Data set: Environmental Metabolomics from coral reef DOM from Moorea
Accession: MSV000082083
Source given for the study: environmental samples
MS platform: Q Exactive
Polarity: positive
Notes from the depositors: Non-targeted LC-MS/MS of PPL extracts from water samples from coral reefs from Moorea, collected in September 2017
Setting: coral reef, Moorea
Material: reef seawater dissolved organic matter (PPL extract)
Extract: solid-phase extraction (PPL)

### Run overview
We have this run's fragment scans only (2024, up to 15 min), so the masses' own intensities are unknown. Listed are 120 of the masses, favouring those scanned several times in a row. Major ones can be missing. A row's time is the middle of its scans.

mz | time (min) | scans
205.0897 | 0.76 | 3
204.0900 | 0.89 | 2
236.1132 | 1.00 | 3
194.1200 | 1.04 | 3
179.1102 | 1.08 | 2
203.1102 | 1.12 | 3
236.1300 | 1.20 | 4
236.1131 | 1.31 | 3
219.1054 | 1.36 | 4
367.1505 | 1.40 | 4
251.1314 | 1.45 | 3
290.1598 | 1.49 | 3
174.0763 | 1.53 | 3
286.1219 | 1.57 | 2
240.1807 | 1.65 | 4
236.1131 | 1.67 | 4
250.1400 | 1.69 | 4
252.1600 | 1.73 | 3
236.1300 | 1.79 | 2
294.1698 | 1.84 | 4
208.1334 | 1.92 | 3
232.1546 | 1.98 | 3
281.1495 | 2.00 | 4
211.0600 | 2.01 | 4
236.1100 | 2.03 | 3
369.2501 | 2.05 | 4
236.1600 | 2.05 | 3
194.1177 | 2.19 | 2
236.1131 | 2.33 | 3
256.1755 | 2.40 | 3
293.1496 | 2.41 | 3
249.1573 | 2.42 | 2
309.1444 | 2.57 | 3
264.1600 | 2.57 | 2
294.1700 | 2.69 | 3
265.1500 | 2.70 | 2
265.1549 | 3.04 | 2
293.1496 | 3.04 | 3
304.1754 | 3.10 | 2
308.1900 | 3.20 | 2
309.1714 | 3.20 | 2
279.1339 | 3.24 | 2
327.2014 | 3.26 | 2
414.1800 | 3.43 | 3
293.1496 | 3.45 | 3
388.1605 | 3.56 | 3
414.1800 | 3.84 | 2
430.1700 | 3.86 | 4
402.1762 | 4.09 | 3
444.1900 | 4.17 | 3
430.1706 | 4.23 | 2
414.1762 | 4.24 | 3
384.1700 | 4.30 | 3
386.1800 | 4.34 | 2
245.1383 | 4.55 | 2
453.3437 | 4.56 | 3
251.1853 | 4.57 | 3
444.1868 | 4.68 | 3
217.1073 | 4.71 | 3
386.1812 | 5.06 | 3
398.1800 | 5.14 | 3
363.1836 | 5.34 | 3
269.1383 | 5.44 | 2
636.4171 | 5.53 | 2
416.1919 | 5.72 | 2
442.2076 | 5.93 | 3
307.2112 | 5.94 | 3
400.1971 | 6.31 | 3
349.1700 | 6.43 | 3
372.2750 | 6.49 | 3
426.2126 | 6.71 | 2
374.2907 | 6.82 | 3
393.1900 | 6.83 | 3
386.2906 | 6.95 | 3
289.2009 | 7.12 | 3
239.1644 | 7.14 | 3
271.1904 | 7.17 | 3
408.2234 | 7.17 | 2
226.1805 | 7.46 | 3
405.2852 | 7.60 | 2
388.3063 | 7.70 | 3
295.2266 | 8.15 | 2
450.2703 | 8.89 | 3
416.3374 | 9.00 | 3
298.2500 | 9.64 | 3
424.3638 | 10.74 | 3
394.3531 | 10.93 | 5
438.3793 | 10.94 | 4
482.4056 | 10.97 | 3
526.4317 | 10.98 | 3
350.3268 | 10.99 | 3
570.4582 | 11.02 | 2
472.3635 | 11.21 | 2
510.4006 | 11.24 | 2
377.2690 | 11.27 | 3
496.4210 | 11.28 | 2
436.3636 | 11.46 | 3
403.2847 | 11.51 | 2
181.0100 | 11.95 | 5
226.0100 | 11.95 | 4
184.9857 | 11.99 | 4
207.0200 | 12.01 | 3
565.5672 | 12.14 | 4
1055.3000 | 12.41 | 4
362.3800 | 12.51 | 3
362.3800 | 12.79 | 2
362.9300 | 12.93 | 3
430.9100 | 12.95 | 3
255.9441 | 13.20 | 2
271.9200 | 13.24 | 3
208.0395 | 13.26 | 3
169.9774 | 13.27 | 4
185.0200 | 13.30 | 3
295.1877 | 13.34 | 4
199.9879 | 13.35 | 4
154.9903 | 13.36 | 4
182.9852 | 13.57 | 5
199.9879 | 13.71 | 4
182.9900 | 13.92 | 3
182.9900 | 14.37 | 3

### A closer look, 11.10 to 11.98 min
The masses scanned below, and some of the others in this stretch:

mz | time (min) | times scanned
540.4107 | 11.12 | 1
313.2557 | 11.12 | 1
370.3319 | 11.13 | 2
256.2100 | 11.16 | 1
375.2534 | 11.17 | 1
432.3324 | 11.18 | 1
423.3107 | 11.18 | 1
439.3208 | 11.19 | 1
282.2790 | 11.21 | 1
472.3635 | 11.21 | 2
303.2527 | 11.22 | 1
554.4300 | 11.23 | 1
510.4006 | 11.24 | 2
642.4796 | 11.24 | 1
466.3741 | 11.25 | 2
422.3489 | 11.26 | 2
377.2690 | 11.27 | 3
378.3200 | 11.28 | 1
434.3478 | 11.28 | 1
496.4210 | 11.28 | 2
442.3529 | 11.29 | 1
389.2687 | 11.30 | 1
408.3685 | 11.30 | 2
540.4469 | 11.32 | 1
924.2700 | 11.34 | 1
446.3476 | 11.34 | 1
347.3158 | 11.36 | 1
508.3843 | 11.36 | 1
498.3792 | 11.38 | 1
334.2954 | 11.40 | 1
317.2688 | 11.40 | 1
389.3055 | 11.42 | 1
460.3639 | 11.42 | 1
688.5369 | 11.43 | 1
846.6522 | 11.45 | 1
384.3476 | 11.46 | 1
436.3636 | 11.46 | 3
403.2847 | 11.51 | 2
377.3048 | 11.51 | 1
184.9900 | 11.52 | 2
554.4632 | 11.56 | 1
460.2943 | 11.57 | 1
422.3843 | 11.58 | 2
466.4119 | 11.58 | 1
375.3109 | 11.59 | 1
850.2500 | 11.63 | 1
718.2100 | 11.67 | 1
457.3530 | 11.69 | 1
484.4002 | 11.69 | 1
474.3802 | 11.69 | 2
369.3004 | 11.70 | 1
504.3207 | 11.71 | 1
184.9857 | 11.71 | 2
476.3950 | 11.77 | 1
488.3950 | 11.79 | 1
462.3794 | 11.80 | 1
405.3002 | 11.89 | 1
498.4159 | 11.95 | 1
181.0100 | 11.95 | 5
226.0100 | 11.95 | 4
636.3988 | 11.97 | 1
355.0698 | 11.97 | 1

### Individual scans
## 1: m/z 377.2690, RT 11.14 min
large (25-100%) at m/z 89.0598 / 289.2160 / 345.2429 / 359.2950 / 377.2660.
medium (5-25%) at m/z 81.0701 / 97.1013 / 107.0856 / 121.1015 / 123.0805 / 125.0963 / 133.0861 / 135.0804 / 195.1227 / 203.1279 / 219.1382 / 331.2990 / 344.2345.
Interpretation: Tentative composition C23H37O4+. This ion alone may not settle the call.
Peak formulas, by exact mass:
- m/z 81.0701 C6H9+
- m/z 97.1013 C7H13+
- m/z 107.0856 C8H11+
- m/z 121.1015 C9H13+
- m/z 123.0805 C8H11O+
- m/z 125.0963 C8H13O+
- m/z 135.0804 C9H11O+
- m/z 203.1279 C10H19O4+ loss of C13H18
- m/z 219.1382 C14H19O2+ loss of C9H18O2
- m/z 289.2160 C19H29O2+ loss of C4H8O2
- m/z 344.2345 C22H32O3+•
- m/z 345.2429 C22H33O3+ loss of CH4O
- m/z 377.2660 C23H37O4+ (precursor)

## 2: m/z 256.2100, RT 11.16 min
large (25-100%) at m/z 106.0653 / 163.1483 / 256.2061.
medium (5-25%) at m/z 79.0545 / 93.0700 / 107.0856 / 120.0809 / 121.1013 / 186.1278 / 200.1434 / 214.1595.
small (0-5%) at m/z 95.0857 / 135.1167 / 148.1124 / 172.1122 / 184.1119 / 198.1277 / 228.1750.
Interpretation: Fragments with one fitting formula: 95.0857 C7H11+. Ranked ion formulas (unconfirmed): C15H30NS+, score 0.40. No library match.

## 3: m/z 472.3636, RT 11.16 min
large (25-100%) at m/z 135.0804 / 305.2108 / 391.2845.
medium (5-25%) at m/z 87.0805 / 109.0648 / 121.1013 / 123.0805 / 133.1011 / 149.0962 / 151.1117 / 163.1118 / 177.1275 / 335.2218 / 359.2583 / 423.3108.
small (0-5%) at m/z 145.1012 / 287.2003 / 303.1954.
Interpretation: Tentative composition C26H50NO6+.
Peak formulas, by exact mass:
- m/z 87.0805 C5H11O+
- m/z 109.0648 C7H9O+
- m/z 121.1013 C9H13+
- m/z 123.0805 C8H11O+
- m/z 133.1011 C10H13+
- m/z 135.0804 C9H11O+
- m/z 145.1012 C11H13+
- m/z 149.0962 C10H13O+
- m/z 151.1117 C10H15O+
- m/z 163.1118 C11H15O+
- m/z 177.1275 C12H17O+
- m/z 359.2583 C23H35O3+
- m/z 391.2845 C24H39O4+
- m/z 423.3108 C25H43O5+

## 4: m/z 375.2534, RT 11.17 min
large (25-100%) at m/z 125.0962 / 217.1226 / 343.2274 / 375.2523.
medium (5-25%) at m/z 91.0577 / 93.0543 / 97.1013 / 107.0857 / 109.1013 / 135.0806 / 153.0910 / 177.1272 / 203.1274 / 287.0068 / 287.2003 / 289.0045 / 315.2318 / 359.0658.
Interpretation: Composition C23H35O4+; not identified further.
Peak formulas, by exact mass:
- m/z 93.0543 C3H9O3+
- m/z 97.1013 C7H13+
- m/z 107.0857 C8H11+
- m/z 109.1013 C8H13+
- m/z 125.0962 C8H13O+
- m/z 135.0806 C9H11O+
- m/z 153.0910 C9H13O2+
- m/z 177.1272 C12H17O+ loss of C11H18O3
- m/z 203.1274 C10H19O4+ loss of C13H16
- m/z 217.1226 C14H17O2+ loss of C9H18O2
- m/z 287.2003 C19H27O2+ loss of C4H8O2
- m/z 315.2318 C21H31O2+ loss of C2H4O2
- m/z 343.2274 C22H31O3+ loss of CH4O
- m/z 375.2523 C23H35O4+ (precursor)

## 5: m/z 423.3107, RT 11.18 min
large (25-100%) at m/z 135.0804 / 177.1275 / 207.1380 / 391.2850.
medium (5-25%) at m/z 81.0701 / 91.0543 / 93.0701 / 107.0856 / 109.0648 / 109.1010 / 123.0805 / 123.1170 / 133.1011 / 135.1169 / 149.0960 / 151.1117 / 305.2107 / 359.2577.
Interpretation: Composition C25H43O5+; not identified further.
Peak formulas, by exact mass:
- m/z 81.0701 C6H9+
- m/z 91.0543 C7H7+
- m/z 93.0701 C7H9+
- m/z 107.0856 C8H11+
- m/z 109.0648 C7H9O+
- m/z 109.1010 C8H13+
- m/z 123.0805 C8H11O+
- m/z 123.1170 C9H15+
- m/z 133.1011 C10H13+
- m/z 135.0804 C9H11O+
- m/z 135.1169 C10H15+
- m/z 149.0960 C10H13O+
- m/z 151.1117 C10H15O+
- m/z 177.1275 C12H17O+
- m/z 207.1380 C13H19O2+
- m/z 305.2107 C19H29O3+ loss of C6H14O2
- m/z 359.2577 C23H35O3+
- m/z 391.2850 C24H39O4+ loss of CH4O

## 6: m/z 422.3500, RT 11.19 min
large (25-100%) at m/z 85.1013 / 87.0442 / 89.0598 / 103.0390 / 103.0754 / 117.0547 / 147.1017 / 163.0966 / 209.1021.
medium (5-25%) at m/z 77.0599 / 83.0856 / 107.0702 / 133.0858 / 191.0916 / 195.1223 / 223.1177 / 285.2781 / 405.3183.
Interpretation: Likely formula C22H44O6 ([M+NH4]+, ion C22H48NO6+).
Peak formulas, by exact mass:
- m/z 77.0599 C3H9O2+
- m/z 83.0856 C6H11+
- m/z 85.1013 C6H13+
- m/z 87.0442 C4H7O2+
- m/z 103.0390 C4H7O3+
- m/z 103.0754 C5H11O2+
- m/z 107.0702 C4H11O3+
- m/z 117.0547 C5H9O3+
- m/z 147.1017 C7H15O3+
- m/z 163.0966 C7H15O4+
- m/z 191.0916 C8H15O5+
- m/z 195.1223 C8H19O5+
- m/z 209.1021 C8H17O6+
- m/z 223.1177 C9H19O6+ loss of C13H29N
- m/z 285.2781 C18H37O2+ loss of C4H11NO4
Candidates for C22H44O6 [M+NH4]+, with the chance of each:
- 2-[2-[2-(2-tetradecoxyethoxy)ethoxy]ethoxy]acetic acid, CCCCCCCCCCCCCCOCCOCCOCCOCC(=O)O, p=18%
- something else, p=82%

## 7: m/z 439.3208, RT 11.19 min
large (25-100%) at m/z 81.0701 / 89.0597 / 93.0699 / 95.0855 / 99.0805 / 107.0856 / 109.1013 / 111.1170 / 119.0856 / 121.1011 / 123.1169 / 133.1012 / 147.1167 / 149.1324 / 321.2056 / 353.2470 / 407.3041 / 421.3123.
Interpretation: Fragments with one fitting formula: 149.1324 C11H17+, 147.1167 C11H15+, 133.1012 C10H13+, 123.1169 C9H15+, 121.1011 C9H13+, 119.0856 C9H11+, 111.1170 C8H15+, 109.1013 C8H13+, 107.0856 C8H11+, 99.0805 C6H11O+, 95.0855 C7H11+, 93.0699 C7H9+, 89.0597 C4H9O2+, 81.0701 C6H9+. Possible markers: 89.0597 (polyethylene glycol unit). Formula: undetermined. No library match.

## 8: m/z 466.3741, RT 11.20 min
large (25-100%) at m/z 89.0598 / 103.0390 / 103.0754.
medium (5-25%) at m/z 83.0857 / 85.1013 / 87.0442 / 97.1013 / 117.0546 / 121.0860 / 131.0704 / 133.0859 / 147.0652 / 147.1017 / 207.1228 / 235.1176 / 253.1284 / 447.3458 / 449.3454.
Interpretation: Tentative composition C24H52NO7+.
Peak formulas, by exact mass:
- m/z 83.0857 C6H11+
- m/z 85.1013 C6H13+
- m/z 87.0442 C4H7O2+
- m/z 97.1013 C7H13+
- m/z 103.0390 C4H7O3+
- m/z 103.0754 C5H11O2+
- m/z 117.0546 C5H9O3+
- m/z 121.0860 C5H13O3+
- m/z 131.0704 C6H11O3+
- m/z 147.0652 C6H11O4+
- m/z 147.1017 C7H15O3+
- m/z 207.1228 C9H19O5+
- m/z 235.1176 C10H19O6+
- m/z 253.1284 C10H21O7+
Candidates for C24H48O7 [M+NH4]+, with the chance of each:
- CCCCCCCCCCCCCCOCCOCCOCCOCCOCC(=O)O, p=31%
- something else, p=69%

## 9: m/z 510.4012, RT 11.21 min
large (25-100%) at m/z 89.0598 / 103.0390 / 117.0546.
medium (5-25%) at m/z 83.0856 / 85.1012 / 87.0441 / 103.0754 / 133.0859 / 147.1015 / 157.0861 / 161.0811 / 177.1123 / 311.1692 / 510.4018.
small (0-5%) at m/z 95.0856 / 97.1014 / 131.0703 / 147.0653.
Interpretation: Tentatively CCCCCCCCCCCCCOCCOCCOCCOCCOCCOCC(=O)OC or a related isomer (C26H52O8, [M+NH4]+). Class: Carboxylic acids and derivatives.
Peak formulas, by exact mass:
- m/z 83.0856 C6H11+
- m/z 85.1012 C6H13+
- m/z 87.0441 C4H7O2+
- m/z 89.0598 C4H9O2+
- m/z 95.0856 C7H11+
- m/z 97.1014 C7H13+
- m/z 103.0390 C4H7O3+
- m/z 103.0754 C5H11O2+
- m/z 117.0546 C5H9O3+
- m/z 131.0703 C6H11O3+
- m/z 133.0859 C6H13O3+
- m/z 147.0653 C6H11O4+
- m/z 147.1015 C7H15O3+
- m/z 157.0861 C8H13O3+
- m/z 161.0811 C7H13O4+
- m/z 177.1123 C8H17O4+
- m/z 311.1692 C13H27O8+ loss of C13H29N
- m/z 510.4018 C26H56NO8+ (precursor)

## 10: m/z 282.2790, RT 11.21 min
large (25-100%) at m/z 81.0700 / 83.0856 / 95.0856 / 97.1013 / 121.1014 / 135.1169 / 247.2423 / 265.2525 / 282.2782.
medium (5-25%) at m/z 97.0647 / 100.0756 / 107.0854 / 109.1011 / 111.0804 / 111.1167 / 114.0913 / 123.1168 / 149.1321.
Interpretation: Tentatively the lipid FA 18:1 amide (C18H35NO, [M+H]+).
Peak formulas, by exact mass:
- m/z 81.0700 C6H9+
- m/z 83.0856 C6H11+ loss of C12H25NO
- m/z 95.0856 C7H11+ loss of C11H25NO
- m/z 97.0647 C6H9O+ loss of C12H27N
- m/z 97.1013 C7H13+ loss of C11H23NO
- m/z 100.0756 C5H10NO+ loss of C13H26
- m/z 107.0854 C8H11+
- m/z 109.1011 C8H13+ loss of C10H23NO
- m/z 111.0804 C7H11O+ loss of C11H25N
- m/z 111.1167 C8H15+ loss of C10H21NO
- m/z 114.0913 C6H12NO+ loss of C12H24
- m/z 121.1014 C9H13+
- m/z 123.1168 C9H15+ loss of C9H21NO
- m/z 135.1169 C10H15+
- m/z 149.1321 C11H17+
- m/z 247.2423 C18H31+ loss of H2O + NH3
- m/z 265.2525 C18H33O+ loss of NH3
- m/z 282.2782 C18H36NO+ (precursor)

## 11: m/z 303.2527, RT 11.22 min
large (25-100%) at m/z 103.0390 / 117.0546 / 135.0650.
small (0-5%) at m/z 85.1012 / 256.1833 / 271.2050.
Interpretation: Likely formula C17H34O4 ([M+H]+, ion C17H35O4+).
Peak formulas, by exact mass:
- m/z 103.0390 C4H7O3+
- m/z 117.0546 C5H9O3+ loss of C12H26O
- m/z 135.0650 C5H11O4+ loss of C12H24

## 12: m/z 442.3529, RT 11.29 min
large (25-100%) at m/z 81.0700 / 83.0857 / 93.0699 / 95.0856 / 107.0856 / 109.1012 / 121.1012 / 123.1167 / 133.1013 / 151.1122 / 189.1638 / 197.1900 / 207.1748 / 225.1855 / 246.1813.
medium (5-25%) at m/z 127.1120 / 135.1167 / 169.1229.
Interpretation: Composition C25H48NO5+; not identified further. Class: Fatty Acyls.
Peak formulas, by exact mass:
- m/z 81.0700 C6H9+
- m/z 83.0857 C6H11+
- m/z 93.0699 C7H9+
- m/z 95.0856 C7H11+
- m/z 107.0856 C8H11+
- m/z 109.1012 C8H13+
- m/z 121.1012 C9H13+
- m/z 123.1167 C9H15+
- m/z 127.1120 C8H15O+
- m/z 133.1013 C10H13+
- m/z 135.1167 C10H15+
- m/z 151.1122 C10H15O+
- m/z 169.1229 C10H17O2+
- m/z 189.1638 C14H21+
- m/z 197.1900 C13H25O+
- m/z 207.1748 C14H23O+
- m/z 225.1855 C14H25O2+

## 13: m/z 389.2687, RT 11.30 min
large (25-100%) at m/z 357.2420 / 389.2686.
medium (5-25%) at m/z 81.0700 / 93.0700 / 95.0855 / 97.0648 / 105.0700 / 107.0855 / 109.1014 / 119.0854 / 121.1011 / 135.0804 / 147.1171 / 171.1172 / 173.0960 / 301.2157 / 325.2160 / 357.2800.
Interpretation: Composition C24H37O4+; not identified further.
Peak formulas, by exact mass:
- m/z 81.0700 C6H9+
- m/z 93.0700 C7H9+
- m/z 95.0855 C7H11+
- m/z 97.0648 C6H9O+
- m/z 105.0700 C8H9+
- m/z 107.0855 C8H11+
- m/z 109.1014 C8H13+
- m/z 119.0854 C9H11+
- m/z 121.1011 C9H13+
- m/z 135.0804 C9H11O+
- m/z 147.1171 C11H15+
- m/z 171.1172 C13H15+
- m/z 173.0960 C12H13O+
- m/z 301.2157 C20H29O2+ loss of C4H8O2
- m/z 325.2160 C22H29O2+
- m/z 357.2420 C23H33O3+ loss of CH4O
- m/z 389.2686 C24H37O4+ (precursor)

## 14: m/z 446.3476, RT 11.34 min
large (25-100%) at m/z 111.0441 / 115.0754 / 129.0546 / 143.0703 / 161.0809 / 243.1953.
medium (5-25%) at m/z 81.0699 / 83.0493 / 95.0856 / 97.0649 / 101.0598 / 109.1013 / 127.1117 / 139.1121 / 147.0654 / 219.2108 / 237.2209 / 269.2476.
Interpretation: Likely formula C24H44O6 ([M+NH4]+, ion C24H48NO6+). Class: Fatty Acyls.
Peak formulas, by exact mass:
- m/z 81.0699 C6H9+
- m/z 83.0493 C5H7O+
- m/z 95.0856 C7H11+
- m/z 97.0649 C6H9O+
- m/z 101.0598 C5H9O2+
- m/z 109.1013 C8H13+
- m/z 111.0441 C6H7O2+
- m/z 115.0754 C6H11O2+
- m/z 127.1117 C8H15O+
- m/z 129.0546 C6H9O3+
- m/z 139.1121 C9H15O+
- m/z 143.0703 C7H11O3+
- m/z 147.0654 C6H11O4+
- m/z 161.0809 C7H13O4+
- m/z 219.2108 C16H27+
- m/z 237.2209 C16H29O+
- m/z 243.1953 C14H27O3+
- m/z 269.2476 C17H33O2+ loss of C7H15NO4

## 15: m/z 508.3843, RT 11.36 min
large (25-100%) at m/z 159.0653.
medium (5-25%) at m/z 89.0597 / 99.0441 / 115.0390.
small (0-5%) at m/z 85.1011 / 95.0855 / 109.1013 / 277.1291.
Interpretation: Likely formula C26H50O8 ([M+NH4]+, ion C26H54NO8+). Class: Carboxylic acids and derivatives.
Peak formulas, by exact mass:
- m/z 89.0597 C4H9O2+
- m/z 99.0441 C5H7O2+
- m/z 115.0390 C5H7O3+
- m/z 159.0653 C7H11O4+
- m/z 277.1291 C12H21O7+
Candidates for C26H50O8 [M+NH4]+, with the chance of each:
- CCCCCCCCCCCCCOCCOCCOCCOCCOC(=O)CCC(=O)OC (in silico), p=19%
- something else, p=81%

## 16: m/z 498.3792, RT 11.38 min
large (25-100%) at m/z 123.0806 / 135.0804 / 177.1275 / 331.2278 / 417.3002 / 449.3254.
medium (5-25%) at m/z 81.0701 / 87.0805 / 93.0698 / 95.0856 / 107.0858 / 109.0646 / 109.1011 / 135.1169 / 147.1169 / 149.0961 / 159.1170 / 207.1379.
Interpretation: Likely formula C28H48O6 ([M+NH4]+, ion C28H52NO6+).
Peak formulas, by exact mass:
- m/z 81.0701 C6H9+
- m/z 87.0805 C5H11O+
- m/z 93.0698 C7H9+
- m/z 95.0856 C7H11+
- m/z 107.0858 C8H11+
- m/z 109.0646 C7H9O+
- m/z 109.1011 C8H13+
- m/z 123.0806 C8H11O+
- m/z 135.0804 C9H11O+
- m/z 135.1169 C10H15+
- m/z 147.1169 C11H15+
- m/z 149.0961 C10H13O+
- m/z 159.1170 C12H15+
- m/z 177.1275 C12H17O+
- m/z 207.1379 C13H19O2+
- m/z 417.3002 C26H41O4+
- m/z 449.3254 C27H45O5+

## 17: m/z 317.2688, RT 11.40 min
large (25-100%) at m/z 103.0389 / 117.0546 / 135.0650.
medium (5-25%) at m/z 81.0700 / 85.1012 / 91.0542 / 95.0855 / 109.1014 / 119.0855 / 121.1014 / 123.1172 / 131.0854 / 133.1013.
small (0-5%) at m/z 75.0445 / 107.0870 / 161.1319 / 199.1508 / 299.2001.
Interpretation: Likely formula C18H36O4 ([M+H]+, ion C18H37O4+).
Peak formulas, by exact mass:
- m/z 75.0445 C3H7O2+
- m/z 81.0700 C6H9+
- m/z 85.1012 C6H13+
- m/z 91.0542 C7H7+
- m/z 95.0855 C7H11+
- m/z 103.0389 C4H7O3+
- m/z 109.1014 C8H13+
- m/z 117.0546 C5H9O3+
- m/z 119.0855 C9H11+
- m/z 121.1014 C9H13+
- m/z 123.1172 C9H15+
- m/z 131.0854 C10H11+
- m/z 133.1013 C10H13+
- m/z 135.0650 C5H11O4+ loss of C13H26
- m/z 161.1319 C12H17+

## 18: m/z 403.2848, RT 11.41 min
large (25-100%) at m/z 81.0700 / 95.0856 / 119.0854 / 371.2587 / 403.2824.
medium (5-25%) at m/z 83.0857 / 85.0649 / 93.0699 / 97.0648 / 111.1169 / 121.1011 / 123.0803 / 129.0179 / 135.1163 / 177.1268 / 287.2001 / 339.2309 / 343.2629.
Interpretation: Composition C25H39O4+; not identified further.
Peak formulas, by exact mass:
- m/z 81.0700 C6H9+
- m/z 83.0857 C6H11+
- m/z 85.0649 C5H9O+
- m/z 93.0699 C7H9+
- m/z 95.0856 C7H11+
- m/z 97.0648 C6H9O+
- m/z 111.1169 C8H15+
- m/z 119.0854 C9H11+
- m/z 121.1011 C9H13+
- m/z 123.0803 C8H11O+
- m/z 129.0179 C5H5O4+
- m/z 135.1163 C10H15+
- m/z 177.1268 C12H17O+
- m/z 287.2001 C19H27O2+ loss of C6H12O2
- m/z 339.2309 C23H31O2+
- m/z 343.2629 C23H35O2+ loss of C2H4O2
- m/z 371.2587 C24H35O3+ loss of CH4O
- m/z 403.2824 C25H39O4+ (precursor)

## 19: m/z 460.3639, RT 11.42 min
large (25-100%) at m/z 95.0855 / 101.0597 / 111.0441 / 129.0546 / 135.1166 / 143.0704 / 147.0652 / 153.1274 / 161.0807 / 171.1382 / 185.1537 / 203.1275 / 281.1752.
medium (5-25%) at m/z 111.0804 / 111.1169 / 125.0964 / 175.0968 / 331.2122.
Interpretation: Likely formula C25H46O6 ([M+NH4]+, ion C25H50NO6+).
Peak formulas, by exact mass:
- m/z 95.0855 C7H11+
- m/z 101.0597 C5H9O2+
- m/z 111.0441 C6H7O2+
- m/z 111.0804 C7H11O+
- m/z 111.1169 C8H15+
- m/z 125.0964 C8H13O+
- m/z 129.0546 C6H9O3+
- m/z 135.1166 C10H15+
- m/z 143.0704 C7H11O3+
- m/z 147.0652 C6H11O4+
- m/z 153.1274 C10H17O+
- m/z 161.0807 C7H13O4+
- m/z 171.1382 C10H19O2+
- m/z 175.0968 C8H15O4+
- m/z 185.1537 C11H21O2+
- m/z 203.1275 C10H19O4+
- m/z 331.2122 C17H31O6+ loss of C8H19N

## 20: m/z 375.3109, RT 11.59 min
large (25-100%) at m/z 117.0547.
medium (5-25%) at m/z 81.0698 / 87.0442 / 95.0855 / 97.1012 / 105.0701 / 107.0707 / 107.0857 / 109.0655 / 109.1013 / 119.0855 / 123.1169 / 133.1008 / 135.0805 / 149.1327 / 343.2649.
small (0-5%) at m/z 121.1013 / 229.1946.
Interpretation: Tentative composition C21H43O5+.
Peak formulas, by exact mass:
- m/z 81.0698 C6H9+
- m/z 87.0442 C4H7O2+
- m/z 95.0855 C7H11+
- m/z 97.1012 C7H13+
- m/z 105.0701 C8H9+
- m/z 107.0707 C4H11O3+
- m/z 107.0857 C8H11+
- m/z 109.0655 C7H9O+
- m/z 109.1013 C8H13+
- m/z 117.0547 C5H9O3+
- m/z 119.0855 C9H11+
- m/z 121.1013 C9H13+
- m/z 123.1169 C9H15+
- m/z 133.1008 C10H13+
- m/z 135.0805 C9H11O+
- m/z 149.1327 C11H17+

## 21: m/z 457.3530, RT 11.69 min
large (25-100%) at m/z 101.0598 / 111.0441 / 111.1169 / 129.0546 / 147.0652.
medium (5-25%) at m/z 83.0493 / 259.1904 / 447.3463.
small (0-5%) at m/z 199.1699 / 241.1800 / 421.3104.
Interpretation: Likely formula C26H48O6 ([M+H]+, ion C26H49O6+). Class: Fatty Acyls.
Peak formulas, by exact mass:
- m/z 83.0493 C5H7O+
- m/z 101.0598 C5H9O2+
- m/z 111.0441 C6H7O2+
- m/z 111.1169 C8H15+
- m/z 129.0546 C6H9O3+
- m/z 147.0652 C6H11O4+
- m/z 199.1699 C12H23O2+
- m/z 259.1904 C14H27O4+ loss of C12H22O2

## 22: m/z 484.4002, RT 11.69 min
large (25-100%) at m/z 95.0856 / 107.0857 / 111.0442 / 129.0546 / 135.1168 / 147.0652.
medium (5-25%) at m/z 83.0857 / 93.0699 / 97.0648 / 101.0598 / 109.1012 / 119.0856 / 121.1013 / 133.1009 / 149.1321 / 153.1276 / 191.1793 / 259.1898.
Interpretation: Composition C28H54NO5+; not identified further.
Peak formulas, by exact mass:
- m/z 83.0857 C6H11+
- m/z 93.0699 C7H9+
- m/z 95.0856 C7H11+
- m/z 97.0648 C6H9O+
- m/z 101.0598 C5H9O2+
- m/z 107.0857 C8H11+
- m/z 109.1012 C8H13+
- m/z 111.0442 C6H7O2+
- m/z 119.0856 C9H11+
- m/z 121.1013 C9H13+
- m/z 129.0546 C6H9O3+
- m/z 133.1009 C10H13+
- m/z 135.1168 C10H15+
- m/z 147.0652 C6H11O4+
- m/z 149.1321 C11H17+
- m/z 153.1276 C10H17O+
- m/z 191.1793 C14H23+
- m/z 259.1898 C14H27O4+

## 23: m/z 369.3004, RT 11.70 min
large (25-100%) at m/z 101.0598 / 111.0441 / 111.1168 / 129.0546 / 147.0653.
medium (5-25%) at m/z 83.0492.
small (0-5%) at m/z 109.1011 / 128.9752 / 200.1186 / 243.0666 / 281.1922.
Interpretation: Likely formula C22H40O4 ([M+H]+, ion C22H41O4+). Class: Fatty Acyls.
Peak formulas, by exact mass:
- m/z 83.0492 C5H7O+
- m/z 101.0598 C5H9O2+
- m/z 109.1011 C8H13+
- m/z 111.0441 C6H7O2+
- m/z 111.1168 C8H15+
- m/z 129.0546 C6H9O3+
- m/z 147.0653 C6H11O4+

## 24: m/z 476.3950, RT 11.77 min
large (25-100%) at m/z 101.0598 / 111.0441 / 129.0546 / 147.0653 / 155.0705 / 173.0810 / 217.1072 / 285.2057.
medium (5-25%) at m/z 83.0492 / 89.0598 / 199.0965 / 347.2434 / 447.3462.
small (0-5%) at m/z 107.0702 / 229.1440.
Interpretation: Likely formula C26H50O6 ([M+NH4]+, ion C26H54NO6+).
Peak formulas, by exact mass:
- m/z 83.0492 C5H7O+
- m/z 101.0598 C5H9O2+
- m/z 111.0441 C6H7O2+
- m/z 129.0546 C6H9O3+
- m/z 147.0653 C6H11O4+
- m/z 155.0705 C8H11O3+
- m/z 173.0810 C8H13O4+
- m/z 199.0965 C10H15O4+
- m/z 217.1072 C10H17O5+
- m/z 347.2434 C18H35O6+ loss of C8H19N

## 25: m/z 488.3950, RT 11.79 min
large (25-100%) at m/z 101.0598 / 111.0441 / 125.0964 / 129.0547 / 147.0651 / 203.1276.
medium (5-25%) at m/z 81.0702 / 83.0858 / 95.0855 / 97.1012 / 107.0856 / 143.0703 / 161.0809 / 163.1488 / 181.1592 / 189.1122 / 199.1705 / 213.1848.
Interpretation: Likely formula C27H50O6 ([M+NH4]+, ion C27H54NO6+).
Peak formulas, by exact mass:
- m/z 81.0702 C6H9+
- m/z 83.0858 C6H11+
- m/z 95.0855 C7H11+
- m/z 97.1012 C7H13+
- m/z 101.0598 C5H9O2+
- m/z 107.0856 C8H11+
- m/z 111.0441 C6H7O2+
- m/z 125.0964 C8H13O+
- m/z 129.0547 C6H9O3+
- m/z 143.0703 C7H11O3+
- m/z 147.0651 C6H11O4+
- m/z 161.0809 C7H13O4+
- m/z 163.1488 C12H19+
- m/z 181.1592 C12H21O+
- m/z 189.1122 C9H17O4+
- m/z 203.1276 C10H19O4+
- m/z 213.1848 C13H25O2+

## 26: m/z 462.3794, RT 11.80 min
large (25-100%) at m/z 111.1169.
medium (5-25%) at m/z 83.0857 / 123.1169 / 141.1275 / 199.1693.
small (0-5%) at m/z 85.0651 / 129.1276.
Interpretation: Tentative composition C25H52NO6+.
Peak formulas, by exact mass:
- m/z 83.0857 C6H11+
- m/z 111.1169 C8H15+
- m/z 123.1169 C9H15+
- m/z 141.1275 C9H17O+
- m/z 199.1693 C12H23O2+

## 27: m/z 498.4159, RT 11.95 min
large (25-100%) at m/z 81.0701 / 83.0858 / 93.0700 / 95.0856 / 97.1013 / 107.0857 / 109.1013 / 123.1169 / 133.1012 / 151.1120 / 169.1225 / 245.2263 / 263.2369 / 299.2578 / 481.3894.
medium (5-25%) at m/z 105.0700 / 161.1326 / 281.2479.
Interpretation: Likely formula C29H52O5 ([M+NH4]+, ion C29H56NO5+).
Peak formulas, by exact mass:
- m/z 81.0701 C6H9+
- m/z 83.0858 C6H11+
- m/z 93.0700 C7H9+
- m/z 95.0856 C7H11+
- m/z 97.1013 C7H13+
- m/z 105.0700 C8H9+
- m/z 107.0857 C8H11+
- m/z 109.1013 C8H13+
- m/z 123.1169 C9H15+
- m/z 133.1012 C10H13+
- m/z 151.1120 C10H15O+
- m/z 161.1326 C12H17+
- m/z 169.1225 C10H17O2+
- m/z 245.2263 C18H29+
- m/z 263.2369 C18H31O+
- m/z 281.2479 C18H33O2+
- m/z 299.2578 C18H35O3+ loss of C11H21NO2
- m/z 481.3894 C29H53O5+ loss of NH3

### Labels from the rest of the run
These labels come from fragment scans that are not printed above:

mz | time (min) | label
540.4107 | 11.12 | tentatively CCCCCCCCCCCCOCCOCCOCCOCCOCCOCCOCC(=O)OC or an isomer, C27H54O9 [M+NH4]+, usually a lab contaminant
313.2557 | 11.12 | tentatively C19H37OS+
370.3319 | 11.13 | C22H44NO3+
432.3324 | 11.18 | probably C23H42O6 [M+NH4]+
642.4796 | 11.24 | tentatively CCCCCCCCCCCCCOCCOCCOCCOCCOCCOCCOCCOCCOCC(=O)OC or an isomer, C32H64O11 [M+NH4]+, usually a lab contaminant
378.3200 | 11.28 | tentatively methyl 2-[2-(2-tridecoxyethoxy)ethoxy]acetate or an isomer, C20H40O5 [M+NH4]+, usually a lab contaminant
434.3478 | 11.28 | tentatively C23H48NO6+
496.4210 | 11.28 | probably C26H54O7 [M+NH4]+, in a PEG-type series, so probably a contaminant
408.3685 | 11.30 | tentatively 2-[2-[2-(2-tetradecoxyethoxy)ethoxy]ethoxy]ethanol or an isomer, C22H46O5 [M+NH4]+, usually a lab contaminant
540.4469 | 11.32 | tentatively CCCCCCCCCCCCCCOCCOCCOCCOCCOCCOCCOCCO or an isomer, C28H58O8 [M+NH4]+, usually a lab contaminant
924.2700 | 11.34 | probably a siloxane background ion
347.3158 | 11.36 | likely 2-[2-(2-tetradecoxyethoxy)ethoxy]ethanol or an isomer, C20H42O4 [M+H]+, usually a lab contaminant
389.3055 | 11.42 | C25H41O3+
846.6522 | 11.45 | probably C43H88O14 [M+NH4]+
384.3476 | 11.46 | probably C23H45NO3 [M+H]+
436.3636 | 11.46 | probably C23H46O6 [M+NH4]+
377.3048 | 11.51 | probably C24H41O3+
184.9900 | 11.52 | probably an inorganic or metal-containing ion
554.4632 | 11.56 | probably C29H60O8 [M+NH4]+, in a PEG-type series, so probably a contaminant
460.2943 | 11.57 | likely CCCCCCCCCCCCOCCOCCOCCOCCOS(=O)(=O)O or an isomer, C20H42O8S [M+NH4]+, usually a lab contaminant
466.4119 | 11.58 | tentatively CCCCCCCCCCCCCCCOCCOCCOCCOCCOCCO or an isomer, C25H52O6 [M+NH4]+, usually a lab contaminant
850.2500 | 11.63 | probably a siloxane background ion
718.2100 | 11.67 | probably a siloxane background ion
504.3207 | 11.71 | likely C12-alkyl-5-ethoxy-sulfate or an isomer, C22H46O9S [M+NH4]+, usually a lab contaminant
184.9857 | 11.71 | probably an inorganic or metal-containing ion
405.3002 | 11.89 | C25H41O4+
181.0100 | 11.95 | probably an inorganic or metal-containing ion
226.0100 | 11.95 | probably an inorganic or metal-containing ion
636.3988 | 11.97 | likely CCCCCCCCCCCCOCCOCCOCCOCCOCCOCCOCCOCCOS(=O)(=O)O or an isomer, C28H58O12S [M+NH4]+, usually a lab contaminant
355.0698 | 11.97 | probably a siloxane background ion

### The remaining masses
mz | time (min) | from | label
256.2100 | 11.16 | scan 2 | unlabelled
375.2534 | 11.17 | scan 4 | C23H35O4+
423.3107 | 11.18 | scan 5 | C25H43O5+
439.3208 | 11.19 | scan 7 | unlabelled
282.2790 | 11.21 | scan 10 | tentatively FA 18:1 amide, C18H35NO [M+H]+, usually a lab contaminant
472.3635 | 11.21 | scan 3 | tentatively C26H50NO6+
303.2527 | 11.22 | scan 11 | probably C17H34O4 [M+H]+
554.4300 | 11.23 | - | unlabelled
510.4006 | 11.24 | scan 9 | tentatively CCCCCCCCCCCCCOCCOCCOCCOCCOCCOCC(=O)OC or an isomer, C26H52O8 [M+NH4]+, usually a lab contaminant
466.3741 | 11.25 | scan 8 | tentatively C24H52NO7+
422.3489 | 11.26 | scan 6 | probably C22H44O6 [M+NH4]+
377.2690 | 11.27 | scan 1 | tentatively C23H37O4+
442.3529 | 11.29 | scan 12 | C25H48NO5+
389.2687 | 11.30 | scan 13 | C24H37O4+
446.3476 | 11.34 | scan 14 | probably C24H44O6 [M+NH4]+
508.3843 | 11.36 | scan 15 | probably C26H50O8 [M+NH4]+
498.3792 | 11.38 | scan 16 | probably C28H48O6 [M+NH4]+
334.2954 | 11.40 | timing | probably [M+NH4]+ of the molecule that gives 317.2688 (C18H36O4)
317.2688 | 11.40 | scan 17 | probably C18H36O4 [M+H]+
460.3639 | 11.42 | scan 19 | probably C25H46O6 [M+NH4]+
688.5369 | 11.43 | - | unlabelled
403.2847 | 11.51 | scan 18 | C25H39O4+
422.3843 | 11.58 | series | likely an ethoxylated polymer, in a series with steps of C2H4O
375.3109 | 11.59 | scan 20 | tentatively C21H43O5+
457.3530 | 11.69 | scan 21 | probably C26H48O6 [M+H]+
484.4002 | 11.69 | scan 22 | C28H54NO5+
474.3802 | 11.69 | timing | probably [M+NH4]+ of the molecule that gives 457.3530 (C26H48O6)
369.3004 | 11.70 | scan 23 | probably C22H40O4 [M+H]+
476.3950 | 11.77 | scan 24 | probably C26H50O6 [M+NH4]+
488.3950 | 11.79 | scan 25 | probably C27H50O6 [M+NH4]+
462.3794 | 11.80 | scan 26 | tentatively C25H52NO6+
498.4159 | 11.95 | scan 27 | probably C29H52O5 [M+NH4]+

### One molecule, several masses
- At 11.40 min, 2 masses probably come from one molecule, C18H36O4: 317.2688 [M+H]+ and 334.2954 [M+NH4]+.
- At 11.69 min, 2 masses probably come from one molecule, C26H48O6: 457.3530 [M+H]+ and 474.3802 [M+NH4]+.